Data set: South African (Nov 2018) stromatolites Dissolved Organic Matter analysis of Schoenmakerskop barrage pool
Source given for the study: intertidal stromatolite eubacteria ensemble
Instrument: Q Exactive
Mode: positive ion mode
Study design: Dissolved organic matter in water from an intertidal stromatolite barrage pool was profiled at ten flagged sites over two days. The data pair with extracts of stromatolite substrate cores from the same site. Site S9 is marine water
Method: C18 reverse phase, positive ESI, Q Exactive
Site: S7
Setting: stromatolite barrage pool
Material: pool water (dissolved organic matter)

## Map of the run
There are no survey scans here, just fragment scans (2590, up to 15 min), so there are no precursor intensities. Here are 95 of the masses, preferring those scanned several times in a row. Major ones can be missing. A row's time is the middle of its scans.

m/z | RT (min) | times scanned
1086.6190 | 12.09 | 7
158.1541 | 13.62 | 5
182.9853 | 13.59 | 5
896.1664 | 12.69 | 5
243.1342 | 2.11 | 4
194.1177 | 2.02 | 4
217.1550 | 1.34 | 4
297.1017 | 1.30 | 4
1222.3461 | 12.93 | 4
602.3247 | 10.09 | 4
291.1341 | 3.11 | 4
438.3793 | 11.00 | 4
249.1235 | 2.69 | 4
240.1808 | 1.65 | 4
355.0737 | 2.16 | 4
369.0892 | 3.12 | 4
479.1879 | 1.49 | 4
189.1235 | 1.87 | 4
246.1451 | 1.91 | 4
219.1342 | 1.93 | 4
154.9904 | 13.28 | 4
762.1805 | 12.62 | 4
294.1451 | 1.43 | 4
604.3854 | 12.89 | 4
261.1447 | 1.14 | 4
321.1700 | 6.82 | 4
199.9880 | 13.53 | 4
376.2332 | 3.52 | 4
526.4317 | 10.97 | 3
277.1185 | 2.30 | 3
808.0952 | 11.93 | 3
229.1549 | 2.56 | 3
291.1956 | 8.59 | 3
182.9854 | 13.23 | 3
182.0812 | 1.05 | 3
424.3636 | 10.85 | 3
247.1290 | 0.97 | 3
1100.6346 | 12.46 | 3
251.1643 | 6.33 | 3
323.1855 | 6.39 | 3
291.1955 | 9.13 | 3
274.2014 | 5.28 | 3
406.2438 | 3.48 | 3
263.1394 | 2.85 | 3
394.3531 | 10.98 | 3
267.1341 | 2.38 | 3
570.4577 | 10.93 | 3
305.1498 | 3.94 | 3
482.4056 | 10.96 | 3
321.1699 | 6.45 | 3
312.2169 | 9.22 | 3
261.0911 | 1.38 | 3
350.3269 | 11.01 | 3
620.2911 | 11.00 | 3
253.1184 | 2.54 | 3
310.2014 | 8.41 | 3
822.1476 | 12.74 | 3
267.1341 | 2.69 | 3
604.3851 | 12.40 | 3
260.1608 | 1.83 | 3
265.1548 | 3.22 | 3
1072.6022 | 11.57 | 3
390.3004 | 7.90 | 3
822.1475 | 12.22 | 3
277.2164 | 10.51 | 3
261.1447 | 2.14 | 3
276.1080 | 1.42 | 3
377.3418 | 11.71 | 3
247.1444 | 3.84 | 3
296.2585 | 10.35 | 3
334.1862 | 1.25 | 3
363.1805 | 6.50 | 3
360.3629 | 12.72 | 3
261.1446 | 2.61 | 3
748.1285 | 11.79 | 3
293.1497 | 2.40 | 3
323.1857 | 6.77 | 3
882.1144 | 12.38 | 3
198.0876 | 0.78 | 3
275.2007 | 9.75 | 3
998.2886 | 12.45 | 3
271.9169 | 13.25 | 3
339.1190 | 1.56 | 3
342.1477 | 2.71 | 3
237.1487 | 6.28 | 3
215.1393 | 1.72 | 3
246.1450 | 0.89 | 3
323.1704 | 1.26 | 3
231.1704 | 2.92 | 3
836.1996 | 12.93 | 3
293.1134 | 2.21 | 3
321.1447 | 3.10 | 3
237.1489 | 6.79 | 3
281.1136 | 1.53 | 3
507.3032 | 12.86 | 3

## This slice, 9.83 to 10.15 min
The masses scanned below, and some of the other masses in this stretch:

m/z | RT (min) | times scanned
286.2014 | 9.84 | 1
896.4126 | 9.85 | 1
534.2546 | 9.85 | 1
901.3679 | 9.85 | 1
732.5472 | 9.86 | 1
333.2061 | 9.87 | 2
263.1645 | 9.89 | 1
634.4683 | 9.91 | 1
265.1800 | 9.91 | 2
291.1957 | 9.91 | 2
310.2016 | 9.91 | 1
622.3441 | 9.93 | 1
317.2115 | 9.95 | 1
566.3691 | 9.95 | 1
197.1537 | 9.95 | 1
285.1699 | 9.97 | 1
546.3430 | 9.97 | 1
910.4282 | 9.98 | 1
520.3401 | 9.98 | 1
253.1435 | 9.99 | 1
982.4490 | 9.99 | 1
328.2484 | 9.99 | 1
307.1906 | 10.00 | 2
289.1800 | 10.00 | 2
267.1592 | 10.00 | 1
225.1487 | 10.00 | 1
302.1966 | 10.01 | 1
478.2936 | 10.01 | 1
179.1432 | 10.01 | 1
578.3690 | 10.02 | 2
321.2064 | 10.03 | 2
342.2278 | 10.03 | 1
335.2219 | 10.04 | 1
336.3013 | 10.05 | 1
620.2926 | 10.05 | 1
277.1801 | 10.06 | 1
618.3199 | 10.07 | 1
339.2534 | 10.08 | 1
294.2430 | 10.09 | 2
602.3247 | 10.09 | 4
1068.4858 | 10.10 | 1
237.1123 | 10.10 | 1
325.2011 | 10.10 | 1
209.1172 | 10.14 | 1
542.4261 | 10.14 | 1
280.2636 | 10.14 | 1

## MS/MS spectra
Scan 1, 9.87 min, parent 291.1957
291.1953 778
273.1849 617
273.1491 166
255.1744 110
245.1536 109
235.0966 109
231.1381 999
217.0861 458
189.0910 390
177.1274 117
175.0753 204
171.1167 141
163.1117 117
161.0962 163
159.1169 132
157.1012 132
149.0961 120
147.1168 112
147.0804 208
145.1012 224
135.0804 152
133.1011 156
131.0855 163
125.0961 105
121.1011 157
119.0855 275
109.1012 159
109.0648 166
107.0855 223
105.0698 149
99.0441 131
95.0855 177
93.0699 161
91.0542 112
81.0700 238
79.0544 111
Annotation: Ion formula C18H27O3+; adduct and structure open. (p = 1.00).
Annotated peaks: 79.0544 = C6H7+; 81.0700 = C6H9+; 91.0542 = C7H7+; 93.0699 = C7H9+; 95.0855 = C7H11+; 99.0441 = C5H7O2+; 105.0698 = C8H9+; 107.0855 = C8H11+; 109.0648 = C7H9O+; 109.1012 = C8H13+; 119.0855 = C9H11+; 125.0961 = C8H13O+; 131.0855 = C10H11+; 135.0804 = C9H11O+; 145.1012 = C11H13+; 147.0804 = C10H11O+; 147.1168 = C11H15+; 149.0961 = C10H13O+; 157.1012 = C12H13+; 159.1169 = C12H15+; 161.0962 = C11H13O+; 163.1117 = C11H15O+; 171.1167 = C13H15+; 175.0753 = C11H11O2+; 177.1274 = C12H17O+; 189.0910 = C12H13O2+; 231.1381 = C15H19O2+; 245.1536 = C16H21O2+; 255.1744 = C18H23O+; 273.1849 = C18H25O2+; 291.1953 = C18H27O3+ precursor

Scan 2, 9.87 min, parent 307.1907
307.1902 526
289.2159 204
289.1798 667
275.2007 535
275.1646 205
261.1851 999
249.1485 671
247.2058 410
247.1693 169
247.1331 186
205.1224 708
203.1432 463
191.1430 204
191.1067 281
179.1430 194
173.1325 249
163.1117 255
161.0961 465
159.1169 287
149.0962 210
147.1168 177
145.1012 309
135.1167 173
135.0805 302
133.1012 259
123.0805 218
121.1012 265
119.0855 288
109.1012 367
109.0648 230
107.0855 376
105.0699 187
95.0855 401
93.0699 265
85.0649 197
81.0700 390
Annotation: Ion formula C18H27O4+; adduct and structure open. (p = 1.00).
Annotated peaks: 81.0700 = C6H9+; 85.0649 = C5H9O+; 93.0699 = C7H9+; 95.0855 = C7H11+; 105.0699 = C8H9+; 107.0855 = C8H11+; 109.0648 = C7H9O+; 109.1012 = C8H13+; 119.0855 = C9H11+; 135.0805 = C9H11O+; 135.1167 = C10H15+; 145.1012 = C11H13+; 147.1168 = C11H15+; 149.0962 = C10H13O+; 159.1169 = C12H15+; 161.0961 = C11H13O+; 163.1117 = C11H15O+; 173.1325 = C13H17+; 179.1430 = C12H19O+; 191.1067 = C12H15O2+; 191.1430 = C13H19O+; 203.1432 = C14H19O+; 205.1224 = C13H17O2+; 247.1331 = C15H19O3+; 247.1693 = C16H23O2+; 249.1485 = C15H21O3+; 261.1851 = C17H25O2+; 275.1646 = C17H23O3+; 289.1798 = C18H25O3+; 307.1902 = C18H27O4+ precursor

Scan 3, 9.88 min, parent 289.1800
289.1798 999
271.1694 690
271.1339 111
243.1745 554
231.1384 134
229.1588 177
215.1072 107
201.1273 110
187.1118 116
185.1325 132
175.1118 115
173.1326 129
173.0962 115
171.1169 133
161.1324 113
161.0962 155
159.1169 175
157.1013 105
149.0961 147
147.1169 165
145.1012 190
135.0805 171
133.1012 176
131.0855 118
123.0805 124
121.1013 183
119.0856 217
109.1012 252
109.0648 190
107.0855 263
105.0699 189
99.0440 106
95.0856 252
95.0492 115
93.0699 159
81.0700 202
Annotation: Ion formula C18H25O3+; adduct and structure open. (p = 0.99).
Annotated peaks: 81.0700 = C6H9+; 93.0699 = C7H9+; 95.0492 = C6H7O+; 95.0856 = C7H11+; 99.0440 = C5H7O2+; 105.0699 = C8H9+; 107.0855 = C8H11+; 109.0648 = C7H9O+; 109.1012 = C8H13+; 119.0856 = C9H11+; 131.0855 = C10H11+; 135.0805 = C9H11O+; 145.1012 = C11H13+; 147.1169 = C11H15+; 149.0961 = C10H13O+; 157.1013 = C12H13+; 159.1169 = C12H15+; 161.0962 = C11H13O+; 161.1324 = C12H17+; 171.1169 = C13H15+; 173.0962 = C12H13O+; 173.1326 = C13H17+; 175.1118 = C12H15O+; 185.1325 = C14H17+; 187.1118 = C13H15O+; 201.1273 = C14H17O+; 215.1072 = C14H15O2+; 229.1588 = C16H21O+; 231.1384 = C15H19O2+; 243.1745 = C17H23O+; 271.1694 = C18H23O2+; 289.1798 = C18H25O3+ precursor

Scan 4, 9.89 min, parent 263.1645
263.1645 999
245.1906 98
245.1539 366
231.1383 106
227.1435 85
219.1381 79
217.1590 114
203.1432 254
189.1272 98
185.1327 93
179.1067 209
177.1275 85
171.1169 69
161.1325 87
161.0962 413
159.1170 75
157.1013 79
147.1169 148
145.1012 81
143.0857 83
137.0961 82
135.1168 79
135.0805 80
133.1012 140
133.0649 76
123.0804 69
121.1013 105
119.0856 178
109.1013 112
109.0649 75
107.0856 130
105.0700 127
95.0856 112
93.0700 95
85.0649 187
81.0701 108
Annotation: Ion formula C16H23O3+; adduct and structure open. (p = 1.00).
Annotated peaks: 81.0701 = C6H9+; 85.0649 = C5H9O+; 93.0700 = C7H9+; 95.0856 = C7H11+; 105.0700 = C8H9+; 107.0856 = C8H11+; 109.0649 = C7H9O+; 109.1013 = C8H13+; 119.0856 = C9H11+; 133.0649 = C9H9O+; 135.0805 = C9H11O+; 135.1168 = C10H15+; 137.0961 = C9H13O+; 143.0857 = C11H11+; 145.1012 = C11H13+; 147.1169 = C11H15+; 157.1013 = C12H13+; 159.1170 = C12H15+; 161.0962 = C11H13O+; 161.1325 = C12H17+; 171.1169 = C13H15+; 177.1275 = C12H17O+; 179.1067 = C11H15O2+; 185.1327 = C14H17+; 189.1272 = C13H17O+; 203.1432 = C14H19O+; 217.1590 = C15H21O+; 219.1381 = C14H19O2+; 227.1435 = C16H19O+; 231.1383 = C15H19O2+; 245.1539 = C16H21O2+; 263.1645 = C16H23O3+ precursor

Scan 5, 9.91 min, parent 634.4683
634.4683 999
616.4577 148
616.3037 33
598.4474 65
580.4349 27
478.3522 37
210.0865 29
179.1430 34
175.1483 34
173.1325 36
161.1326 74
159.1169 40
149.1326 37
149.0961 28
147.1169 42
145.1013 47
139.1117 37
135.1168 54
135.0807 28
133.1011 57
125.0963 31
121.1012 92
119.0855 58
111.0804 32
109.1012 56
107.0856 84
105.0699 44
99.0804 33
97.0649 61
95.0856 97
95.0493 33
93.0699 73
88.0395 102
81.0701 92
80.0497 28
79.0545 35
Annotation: Ion formula C37H64NO7+; adduct and structure open. (p = 0.98).
Annotated peaks: 79.0545 = C6H7+; 80.0497 = C5H6N+; 81.0701 = C6H9+; 88.0395 = C3H6NO2+; 93.0699 = C7H9+; 95.0493 = C6H7O+; 95.0856 = C7H11+; 97.0649 = C6H9O+; 99.0804 = C6H11O+; 105.0699 = C8H9+; 107.0856 = C8H11+; 109.1012 = C8H13+; 111.0804 = C7H11O+; 119.0855 = C9H11+; 125.0963 = C8H13O+; 135.0807 = C9H11O+; 135.1168 = C10H15+; 139.1117 = C9H15O+; 145.1013 = C11H13+; 147.1169 = C11H15+; 149.0961 = C10H13O+; 149.1326 = C11H17+; 159.1169 = C12H15+; 161.1326 = C12H17+; 173.1325 = C13H17+; 175.1483 = C13H19+; 179.1430 = C12H19O+; 478.3522 = C28H48NO5+; 580.4349 = C37H58NO4+; 598.4474 = C37H60NO5+; 616.4577 = C37H62NO6+; 634.4683 = C37H64NO7+ precursor

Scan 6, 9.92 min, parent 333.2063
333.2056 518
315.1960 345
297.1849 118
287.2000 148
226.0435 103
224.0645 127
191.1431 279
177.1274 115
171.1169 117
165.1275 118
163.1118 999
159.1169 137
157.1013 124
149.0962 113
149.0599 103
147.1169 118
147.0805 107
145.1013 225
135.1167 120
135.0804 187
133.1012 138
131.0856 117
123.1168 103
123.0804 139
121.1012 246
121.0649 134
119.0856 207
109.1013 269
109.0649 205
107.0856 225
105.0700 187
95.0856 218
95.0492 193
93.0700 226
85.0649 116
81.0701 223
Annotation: C20H29O4+; most likely C20H28O4 as [M+H]+. No structure assigned. (p = 0.84).
Annotated peaks: 81.0701 = C6H9+; 85.0649 = C5H9O+; 93.0700 = C7H9+; 95.0492 = C6H7O+; 95.0856 = C7H11+; 105.0700 = C8H9+; 107.0856 = C8H11+; 109.0649 = C7H9O+; 109.1013 = C8H13+; 119.0856 = C9H11+; 121.0649 = C8H9O+; 123.1168 = C9H15+; 131.0856 = C10H11+; 135.0804 = C9H11O+; 135.1167 = C10H15+; 145.1013 = C11H13+; 147.0805 = C10H11O+; 147.1169 = C11H15+; 149.0599 = C9H9O2+; 149.0962 = C10H13O+; 157.1013 = C12H13+; 159.1169 = C12H15+; 163.1118 = C11H15O+; 165.1275 = C11H17O+; 171.1169 = C13H15+; 177.1274 = C12H17O+; 191.1431 = C13H19O+; 287.2000 = C19H27O2+; 297.1849 = C20H25O2+; 315.1960 = C20H27O3+; 333.2056 = C20H29O4+ precursor

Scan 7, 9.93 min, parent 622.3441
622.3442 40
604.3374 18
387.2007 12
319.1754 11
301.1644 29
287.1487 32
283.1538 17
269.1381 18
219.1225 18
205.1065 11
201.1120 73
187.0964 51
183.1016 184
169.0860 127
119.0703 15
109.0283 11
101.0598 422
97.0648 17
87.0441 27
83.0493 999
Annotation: C29H52NO13+; most likely C29H48O13 as [M+NH4]+. No structure assigned. (p = 0.98). Likely class: Carboxylic acids and derivatives.
Annotated peaks: 83.0493 = C5H7O+; 101.0598 = C5H9O2+; 169.0860 = C9H13O3+; 183.1016 = C10H15O3+; 187.0964 = C9H15O4+; 201.1120 = C10H17O4+; 622.3442 = C29H52NO13+ precursor

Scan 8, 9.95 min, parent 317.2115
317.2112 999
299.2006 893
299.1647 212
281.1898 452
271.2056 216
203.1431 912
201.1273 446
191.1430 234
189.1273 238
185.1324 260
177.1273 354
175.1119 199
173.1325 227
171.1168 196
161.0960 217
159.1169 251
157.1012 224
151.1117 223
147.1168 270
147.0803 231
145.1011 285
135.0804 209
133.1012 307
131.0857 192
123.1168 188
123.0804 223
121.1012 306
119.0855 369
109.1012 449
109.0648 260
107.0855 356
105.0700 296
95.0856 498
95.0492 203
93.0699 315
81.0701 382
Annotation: Ion formula C20H29O3+; adduct and structure open. (p = 1.00).
Annotated peaks: 81.0701 = C6H9+; 93.0699 = C7H9+; 95.0492 = C6H7O+; 95.0856 = C7H11+; 105.0700 = C8H9+; 107.0855 = C8H11+; 109.0648 = C7H9O+; 109.1012 = C8H13+; 119.0855 = C9H11+; 123.1168 = C9H15+; 131.0857 = C10H11+; 135.0804 = C9H11O+; 145.1011 = C11H13+; 147.0803 = C10H11O+; 147.1168 = C11H15+; 151.1117 = C10H15O+; 157.1012 = C12H13+; 159.1169 = C12H15+; 161.0960 = C11H13O+; 171.1168 = C13H15+; 173.1325 = C13H17+; 175.1119 = C12H15O+; 177.1273 = C12H17O+; 185.1324 = C14H17+; 189.1273 = C13H17O+; 191.1430 = C13H19O+; 201.1273 = C14H17O+; 203.1431 = C14H19O+; 271.2056 = C19H27O+; 281.1898 = C20H25O+; 299.2006 = C20H27O2+; 317.2112 = C20H29O3+ precursor

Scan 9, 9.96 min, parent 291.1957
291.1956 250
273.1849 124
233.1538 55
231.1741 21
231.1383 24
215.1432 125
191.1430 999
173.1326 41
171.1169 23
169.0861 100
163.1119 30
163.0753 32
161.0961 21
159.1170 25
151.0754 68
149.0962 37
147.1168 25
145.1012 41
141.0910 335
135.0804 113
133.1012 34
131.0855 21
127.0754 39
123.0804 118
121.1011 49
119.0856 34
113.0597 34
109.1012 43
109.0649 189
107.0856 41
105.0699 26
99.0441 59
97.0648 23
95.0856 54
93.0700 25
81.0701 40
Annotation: Ion formula C18H27O3+; adduct and structure open. (p = 1.00).
Annotated peaks: 81.0701 = C6H9+; 95.0856 = C7H11+; 99.0441 = C5H7O2+; 107.0856 = C8H11+; 109.0649 = C7H9O+; 109.1012 = C8H13+; 135.0804 = C9H11O+; 141.0910 = C8H13O2+; 145.1012 = C11H13+; 151.0754 = C9H11O2+; 169.0861 = C9H13O3+; 173.1326 = C13H17+; 191.1430 = C13H19O+; 215.1432 = C15H19O+; 233.1538 = C15H21O2+; 273.1849 = C18H25O2+; 291.1956 = C18H27O3+ precursor

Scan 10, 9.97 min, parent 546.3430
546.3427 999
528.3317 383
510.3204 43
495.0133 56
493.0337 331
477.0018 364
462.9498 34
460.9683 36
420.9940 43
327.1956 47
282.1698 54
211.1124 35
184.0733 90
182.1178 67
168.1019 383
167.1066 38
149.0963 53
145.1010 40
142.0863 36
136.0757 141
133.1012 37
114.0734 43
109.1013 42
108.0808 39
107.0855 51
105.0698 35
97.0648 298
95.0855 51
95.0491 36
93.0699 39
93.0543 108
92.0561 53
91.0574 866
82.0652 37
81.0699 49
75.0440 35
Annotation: Ion formula C31H48NO7+; adduct and structure open. This scan alone may not settle the call.

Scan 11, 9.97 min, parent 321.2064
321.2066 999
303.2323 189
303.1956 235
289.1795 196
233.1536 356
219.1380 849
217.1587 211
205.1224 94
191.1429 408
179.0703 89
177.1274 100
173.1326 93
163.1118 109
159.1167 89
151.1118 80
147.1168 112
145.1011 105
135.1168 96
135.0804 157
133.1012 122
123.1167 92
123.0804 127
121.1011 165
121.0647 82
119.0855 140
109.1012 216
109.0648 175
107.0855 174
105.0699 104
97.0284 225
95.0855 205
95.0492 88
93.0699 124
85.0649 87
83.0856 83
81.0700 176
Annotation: Ion formula C19H29O4+; adduct and structure open. (p = 1.00).
Annotated peaks: 81.0700 = C6H9+; 83.0856 = C6H11+; 85.0649 = C5H9O+; 93.0699 = C7H9+; 95.0492 = C6H7O+; 95.0855 = C7H11+; 97.0284 = C5H5O2+; 105.0699 = C8H9+; 107.0855 = C8H11+; 109.0648 = C7H9O+; 109.1012 = C8H13+; 119.0855 = C9H11+; 121.0647 = C8H9O+; 123.1167 = C9H15+; 135.0804 = C9H11O+; 135.1168 = C10H15+; 145.1011 = C11H13+; 147.1168 = C11H15+; 151.1118 = C10H15O+; 159.1167 = C12H15+; 163.1118 = C11H15O+; 173.1326 = C13H17+; 177.1274 = C12H17O+; 179.0703 = C10H11O3+; 191.1429 = C13H19O+; 205.1224 = C13H17O2+; 217.1587 = C15H21O+; 219.1380 = C14H19O2+; 233.1536 = C15H21O2+; 289.1795 = C18H25O3+; 303.1956 = C19H27O3+; 321.2066 = C19H29O4+ precursor

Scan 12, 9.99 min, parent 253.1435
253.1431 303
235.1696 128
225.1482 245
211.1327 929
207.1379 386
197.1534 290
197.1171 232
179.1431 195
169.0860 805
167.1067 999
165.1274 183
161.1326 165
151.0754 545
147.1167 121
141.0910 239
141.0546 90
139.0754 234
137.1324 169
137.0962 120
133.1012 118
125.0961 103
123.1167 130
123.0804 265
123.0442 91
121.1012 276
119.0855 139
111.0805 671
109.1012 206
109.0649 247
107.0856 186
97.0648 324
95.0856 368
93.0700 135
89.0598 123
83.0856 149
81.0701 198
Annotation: Ion formula C14H21O4+; adduct and structure open. (p = 1.00).
Annotated peaks: 81.0701 = C6H9+; 83.0856 = C6H11+; 93.0700 = C7H9+; 95.0856 = C7H11+; 97.0648 = C6H9O+; 107.0856 = C8H11+; 109.0649 = C7H9O+; 109.1012 = C8H13+; 111.0805 = C7H11O+; 119.0855 = C9H11+; 123.0442 = C7H7O2+; 123.1167 = C9H15+; 125.0961 = C8H13O+; 137.0962 = C9H13O+; 137.1324 = C10H17+; 139.0754 = C8H11O2+; 141.0546 = C7H9O3+; 141.0910 = C8H13O2+; 147.1167 = C11H15+; 151.0754 = C9H11O2+; 161.1326 = C12H17+; 165.1274 = C11H17O+; 167.1067 = C10H15O2+; 169.0860 = C9H13O3+; 179.1431 = C12H19O+; 197.1171 = C11H17O3+; 197.1534 = C12H21O2+; 207.1379 = C13H19O2+; 211.1327 = C12H19O3+; 225.1482 = C13H21O3+; 253.1431 = C14H21O4+ precursor

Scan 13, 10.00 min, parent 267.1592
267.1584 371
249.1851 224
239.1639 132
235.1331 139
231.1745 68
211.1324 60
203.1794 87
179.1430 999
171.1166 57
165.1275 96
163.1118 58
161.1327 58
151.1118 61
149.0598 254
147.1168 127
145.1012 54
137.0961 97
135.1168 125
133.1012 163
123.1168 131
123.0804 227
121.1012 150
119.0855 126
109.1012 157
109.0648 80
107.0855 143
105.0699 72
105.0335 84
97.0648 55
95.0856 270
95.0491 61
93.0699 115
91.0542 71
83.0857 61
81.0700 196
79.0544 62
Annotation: Ion formula C15H23O4+; adduct and structure open. (p = 1.00).
Annotated peaks: 79.0544 = C6H7+; 81.0700 = C6H9+; 83.0857 = C6H11+; 91.0542 = C7H7+; 93.0699 = C7H9+; 95.0491 = C6H7O+; 95.0856 = C7H11+; 97.0648 = C6H9O+; 105.0335 = C7H5O+; 105.0699 = C8H9+; 107.0855 = C8H11+; 109.0648 = C7H9O+; 109.1012 = C8H13+; 119.0855 = C9H11+; 123.1168 = C9H15+; 135.1168 = C10H15+; 137.0961 = C9H13O+; 145.1012 = C11H13+; 147.1168 = C11H15+; 149.0598 = C9H9O2+; 151.1118 = C10H15O+; 161.1327 = C12H17+; 163.1118 = C11H15O+; 165.1275 = C11H17O+; 171.1166 = C13H15+; 179.1430 = C12H19O+; 211.1324 = C12H19O3+; 235.1331 = C14H19O3+; 239.1639 = C14H23O3+; 267.1584 = C15H23O4+ precursor

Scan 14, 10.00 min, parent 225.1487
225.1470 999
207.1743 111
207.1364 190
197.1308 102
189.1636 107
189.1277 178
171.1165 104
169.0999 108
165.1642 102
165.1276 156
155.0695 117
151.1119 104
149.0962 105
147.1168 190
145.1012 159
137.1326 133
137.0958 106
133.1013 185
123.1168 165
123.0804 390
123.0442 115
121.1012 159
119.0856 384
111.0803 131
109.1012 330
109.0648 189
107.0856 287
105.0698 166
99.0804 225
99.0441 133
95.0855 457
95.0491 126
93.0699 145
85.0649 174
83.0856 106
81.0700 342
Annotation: Ion formula C13H21O3+; adduct and structure open. (p = 1.00).
Annotated peaks: 81.0700 = C6H9+; 83.0856 = C6H11+; 85.0649 = C5H9O+; 93.0699 = C7H9+; 95.0491 = C6H7O+; 95.0855 = C7H11+; 99.0441 = C5H7O2+; 99.0804 = C6H11O+; 105.0698 = C8H9+; 107.0856 = C8H11+; 109.0648 = C7H9O+; 109.1012 = C8H13+; 111.0803 = C7H11O+; 119.0856 = C9H11+; 123.0442 = C7H7O2+; 123.1168 = C9H15+; 137.0958 = C9H13O+; 137.1326 = C10H17+; 145.1012 = C11H13+; 147.1168 = C11H15+; 149.0962 = C10H13O+; 151.1119 = C10H15O+; 155.0695 = C8H11O3+; 165.1276 = C11H17O+; 171.1165 = C13H15+; 189.1277 = C13H17O+; 225.1470 = C13H21O3+ precursor

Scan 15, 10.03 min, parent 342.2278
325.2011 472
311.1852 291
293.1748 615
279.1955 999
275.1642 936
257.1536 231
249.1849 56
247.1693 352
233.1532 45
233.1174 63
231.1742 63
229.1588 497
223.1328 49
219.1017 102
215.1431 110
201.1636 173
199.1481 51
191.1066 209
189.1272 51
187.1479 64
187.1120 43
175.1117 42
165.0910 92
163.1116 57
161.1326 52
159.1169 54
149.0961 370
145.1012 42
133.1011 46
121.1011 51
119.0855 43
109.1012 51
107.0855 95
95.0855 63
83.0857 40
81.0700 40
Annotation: C18H32NO5+; most likely C18H28O5 as [M+NH4]+. No structure assigned. (p = 0.99).
Annotated peaks: 95.0855 = C7H11+; 107.0855 = C8H11+; 109.1012 = C8H13+; 119.0855 = C9H11+; 145.1012 = C11H13+; 149.0961 = C10H13O+; 159.1169 = C12H15+; 161.1326 = C12H17+; 163.1116 = C11H15O+; 165.0910 = C10H13O2+; 175.1117 = C12H15O+; 187.1120 = C13H15O+; 187.1479 = C14H19+; 199.1481 = C15H19+; 201.1636 = C15H21+; 215.1431 = C15H19O+; 223.1328 = C13H19O3+; 229.1588 = C16H21O+; 231.1742 = C16H23O+; 233.1532 = C15H21O2+; 247.1693 = C16H23O2+; 249.1849 = C16H25O2+; 257.1536 = C17H21O2+; 275.1642 = C17H23O3+; 279.1955 = C17H27O3+; 293.1748 = C17H25O4+; 311.1852 = C17H27O5+; 325.2011 = C18H29O5+

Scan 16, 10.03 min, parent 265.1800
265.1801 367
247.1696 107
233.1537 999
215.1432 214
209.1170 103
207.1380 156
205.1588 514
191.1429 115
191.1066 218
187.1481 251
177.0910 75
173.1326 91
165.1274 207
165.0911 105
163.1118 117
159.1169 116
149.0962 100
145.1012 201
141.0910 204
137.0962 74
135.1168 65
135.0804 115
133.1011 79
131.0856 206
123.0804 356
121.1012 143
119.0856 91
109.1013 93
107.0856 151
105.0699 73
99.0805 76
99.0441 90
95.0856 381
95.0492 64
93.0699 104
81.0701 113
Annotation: Ion formula C16H25O3+; adduct and structure open. (p = 1.00).
Annotated peaks: 81.0701 = C6H9+; 93.0699 = C7H9+; 95.0492 = C6H7O+; 95.0856 = C7H11+; 99.0441 = C5H7O2+; 99.0805 = C6H11O+; 105.0699 = C8H9+; 107.0856 = C8H11+; 109.1013 = C8H13+; 119.0856 = C9H11+; 131.0856 = C10H11+; 135.0804 = C9H11O+; 135.1168 = C10H15+; 137.0962 = C9H13O+; 141.0910 = C8H13O2+; 145.1012 = C11H13+; 149.0962 = C10H13O+; 159.1169 = C12H15+; 163.1118 = C11H15O+; 165.0911 = C10H13O2+; 165.1274 = C11H17O+; 173.1326 = C13H17+; 177.0910 = C11H13O2+; 187.1481 = C14H19+; 191.1066 = C12H15O2+; 191.1429 = C13H19O+; 205.1588 = C14H21O+; 207.1380 = C13H19O2+; 209.1170 = C12H17O3+; 215.1432 = C15H19O+; 233.1537 = C15H21O2+; 247.1696 = C16H23O2+; 265.1801 = C16H25O3+ precursor

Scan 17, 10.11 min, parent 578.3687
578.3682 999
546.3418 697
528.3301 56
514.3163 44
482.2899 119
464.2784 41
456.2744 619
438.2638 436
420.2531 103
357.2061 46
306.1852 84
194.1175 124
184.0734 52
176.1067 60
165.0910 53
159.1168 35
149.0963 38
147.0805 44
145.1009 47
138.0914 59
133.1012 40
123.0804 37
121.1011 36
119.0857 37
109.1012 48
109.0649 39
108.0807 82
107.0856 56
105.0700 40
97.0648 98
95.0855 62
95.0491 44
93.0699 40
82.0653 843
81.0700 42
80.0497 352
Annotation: Tentative composition C32H52NO8+. This scan alone may not settle the call. (p = 0.79).
Annotated peaks: 80.0497 = C5H6N+; 81.0700 = C6H9+; 82.0653 = C5H8N+; 93.0699 = C7H9+; 95.0491 = C6H7O+; 95.0855 = C7H11+; 97.0648 = C6H9O+; 105.0700 = C8H9+; 107.0856 = C8H11+; 108.0807 = C7H10N+; 109.0649 = C7H9O+; 109.1012 = C8H13+; 119.0857 = C9H11+; 138.0914 = C8H12NO+; 145.1009 = C11H13+; 147.0805 = C10H11O+; 149.0963 = C10H13O+; 159.1168 = C12H15+; 165.0910 = C10H13O2+; 176.1067 = C11H14NO+; 194.1175 = C11H16NO2+; 306.1852 = C21H24NO+; 357.2061 = C22H29O4+; 464.2784 = C29H38NO4+; 482.2899 = C29H40NO5+; 514.3163 = C30H44NO6+; 528.3301 = C31H46NO6+; 546.3418 = C31H48NO7+; 578.3682 = C32H52NO8+ precursor

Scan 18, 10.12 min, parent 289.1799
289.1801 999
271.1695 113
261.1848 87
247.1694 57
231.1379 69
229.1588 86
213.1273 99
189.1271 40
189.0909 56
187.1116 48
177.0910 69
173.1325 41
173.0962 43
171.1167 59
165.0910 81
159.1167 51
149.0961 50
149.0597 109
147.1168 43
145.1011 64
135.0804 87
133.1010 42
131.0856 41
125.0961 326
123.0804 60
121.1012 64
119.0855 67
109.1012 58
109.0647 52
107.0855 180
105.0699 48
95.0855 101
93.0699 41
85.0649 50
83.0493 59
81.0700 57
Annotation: Ion formula C18H25O3+; adduct and structure open. (p = 1.00).
Annotated peaks: 81.0700 = C6H9+; 83.0493 = C5H7O+; 85.0649 = C5H9O+; 93.0699 = C7H9+; 95.0855 = C7H11+; 105.0699 = C8H9+; 107.0855 = C8H11+; 109.0647 = C7H9O+; 109.1012 = C8H13+; 119.0855 = C9H11+; 125.0961 = C8H13O+; 131.0856 = C10H11+; 135.0804 = C9H11O+; 145.1011 = C11H13+; 147.1168 = C11H15+; 149.0597 = C9H9O2+; 149.0961 = C10H13O+; 159.1167 = C12H15+; 165.0910 = C10H13O2+; 171.1167 = C13H15+; 173.0962 = C12H13O+; 173.1325 = C13H17+; 177.0910 = C11H13O2+; 187.1116 = C13H15O+; 189.0909 = C12H13O2+; 189.1271 = C13H17O+; 213.1273 = C15H17O+; 229.1588 = C16H21O+; 231.1379 = C15H19O2+; 247.1694 = C16H23O2+; 261.1848 = C17H25O2+; 271.1695 = C18H23O2+; 289.1801 = C18H25O3+ precursor

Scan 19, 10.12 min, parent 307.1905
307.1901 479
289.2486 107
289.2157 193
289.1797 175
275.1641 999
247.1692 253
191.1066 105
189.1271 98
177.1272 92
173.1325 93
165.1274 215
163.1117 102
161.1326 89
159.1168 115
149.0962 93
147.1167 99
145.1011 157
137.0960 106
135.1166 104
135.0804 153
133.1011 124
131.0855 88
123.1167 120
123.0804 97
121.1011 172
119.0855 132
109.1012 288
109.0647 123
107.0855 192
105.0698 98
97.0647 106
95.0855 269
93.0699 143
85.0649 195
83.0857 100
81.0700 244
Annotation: Ion formula C18H27O4+; adduct and structure open. (p = 0.98).
Annotated peaks: 81.0700 = C6H9+; 83.0857 = C6H11+; 85.0649 = C5H9O+; 93.0699 = C7H9+; 95.0855 = C7H11+; 97.0647 = C6H9O+; 105.0698 = C8H9+; 107.0855 = C8H11+; 109.0647 = C7H9O+; 109.1012 = C8H13+; 119.0855 = C9H11+; 123.1167 = C9H15+; 131.0855 = C10H11+; 135.0804 = C9H11O+; 135.1166 = C10H15+; 137.0960 = C9H13O+; 145.1011 = C11H13+; 147.1167 = C11H15+; 149.0962 = C10H13O+; 159.1168 = C12H15+; 161.1326 = C12H17+; 163.1117 = C11H15O+; 165.1274 = C11H17O+; 173.1325 = C13H17+; 177.1272 = C12H17O+; 189.1271 = C13H17O+; 191.1066 = C12H15O2+; 247.1692 = C16H23O2+; 275.1641 = C17H23O3+; 289.1797 = C18H25O3+; 307.1901 = C18H27O4+ precursor

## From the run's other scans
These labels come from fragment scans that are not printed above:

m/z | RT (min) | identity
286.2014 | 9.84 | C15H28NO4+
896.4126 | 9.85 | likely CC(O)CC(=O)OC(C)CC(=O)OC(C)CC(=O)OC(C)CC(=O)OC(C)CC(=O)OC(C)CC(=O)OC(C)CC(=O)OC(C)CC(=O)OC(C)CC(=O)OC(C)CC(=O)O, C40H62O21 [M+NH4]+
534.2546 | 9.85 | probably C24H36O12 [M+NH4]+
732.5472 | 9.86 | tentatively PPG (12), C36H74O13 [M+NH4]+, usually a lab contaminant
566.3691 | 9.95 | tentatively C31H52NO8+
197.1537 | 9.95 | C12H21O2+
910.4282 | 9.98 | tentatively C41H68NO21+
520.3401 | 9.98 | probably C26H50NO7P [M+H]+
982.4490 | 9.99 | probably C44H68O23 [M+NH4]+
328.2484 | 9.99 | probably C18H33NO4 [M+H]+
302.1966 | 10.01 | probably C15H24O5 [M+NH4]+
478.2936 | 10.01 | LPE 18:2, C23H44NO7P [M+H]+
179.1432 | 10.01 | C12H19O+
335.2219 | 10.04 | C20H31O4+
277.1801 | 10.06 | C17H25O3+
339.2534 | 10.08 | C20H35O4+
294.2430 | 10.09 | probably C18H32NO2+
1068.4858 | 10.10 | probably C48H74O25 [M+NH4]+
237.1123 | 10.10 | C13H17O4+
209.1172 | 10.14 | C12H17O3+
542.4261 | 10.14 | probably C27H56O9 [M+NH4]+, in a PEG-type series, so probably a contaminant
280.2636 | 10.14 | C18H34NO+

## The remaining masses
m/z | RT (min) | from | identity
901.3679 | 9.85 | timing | probably [M+Na]+ of the molecule that gives 896.4126 (C40H62O21)
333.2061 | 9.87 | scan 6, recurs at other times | probably C20H28O4 [M+H]+ (perhaps background, or a peak's tail)
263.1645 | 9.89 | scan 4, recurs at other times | C16H23O3+ (perhaps background, or a peak's tail)
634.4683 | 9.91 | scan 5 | C37H64NO7+
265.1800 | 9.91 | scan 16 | C16H25O3+
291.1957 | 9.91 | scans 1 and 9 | C18H27O3+
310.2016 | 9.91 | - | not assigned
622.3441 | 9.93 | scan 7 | probably C29H48O13 [M+NH4]+
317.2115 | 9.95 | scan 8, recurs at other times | C20H29O3+ (perhaps background, or a peak's tail)
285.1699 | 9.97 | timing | probably [M+H]+ of the molecule that gives 302.1966 (C15H24O5)
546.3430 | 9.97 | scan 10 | probably C31H48NO7+
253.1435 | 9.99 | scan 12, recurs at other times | C14H21O4+ (perhaps background, or a peak's tail)
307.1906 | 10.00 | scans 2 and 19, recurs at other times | C18H27O4+ (perhaps background, or a peak's tail)
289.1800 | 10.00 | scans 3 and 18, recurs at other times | C18H25O3+ (perhaps background, or a peak's tail)
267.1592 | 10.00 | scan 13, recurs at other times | C15H23O4+ (perhaps background, or a peak's tail)
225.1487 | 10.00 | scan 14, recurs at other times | C13H21O3+ (perhaps background, or a peak's tail)
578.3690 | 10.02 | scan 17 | tentatively C32H52NO8+
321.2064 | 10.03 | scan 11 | C19H29O4+
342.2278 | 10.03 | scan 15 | probably C18H28O5 [M+NH4]+
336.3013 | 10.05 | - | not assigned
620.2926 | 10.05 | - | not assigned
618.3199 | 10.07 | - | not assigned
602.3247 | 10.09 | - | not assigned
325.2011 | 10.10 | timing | probably [M+H]+ of the molecule that gives 342.2278 (C18H28O5)

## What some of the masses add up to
- At 9.85 min, 2 masses probably come from one molecule, likely CC(O)CC(=O)OC(C)CC(=O)OC(C)CC(=O)OC(C)CC(=O)OC(C)CC(=O)OC(C)CC(=O)OC(C)CC(=O)OC(C)CC(=O)OC(C)CC(=O)OC(C)CC(=O)O (C40H62O21): 896.4126 [M+NH4]+ and 901.3679 [M+Na]+.
- At 10.01 min, 2 masses probably come from one molecule, C15H24O5: 302.1966 [M+NH4]+ and 285.1699 [M+H]+.
- At 10.03 min, 2 masses probably come from one molecule, C18H28O5: 342.2278 [M+NH4]+ and 325.2011 [M+H]+.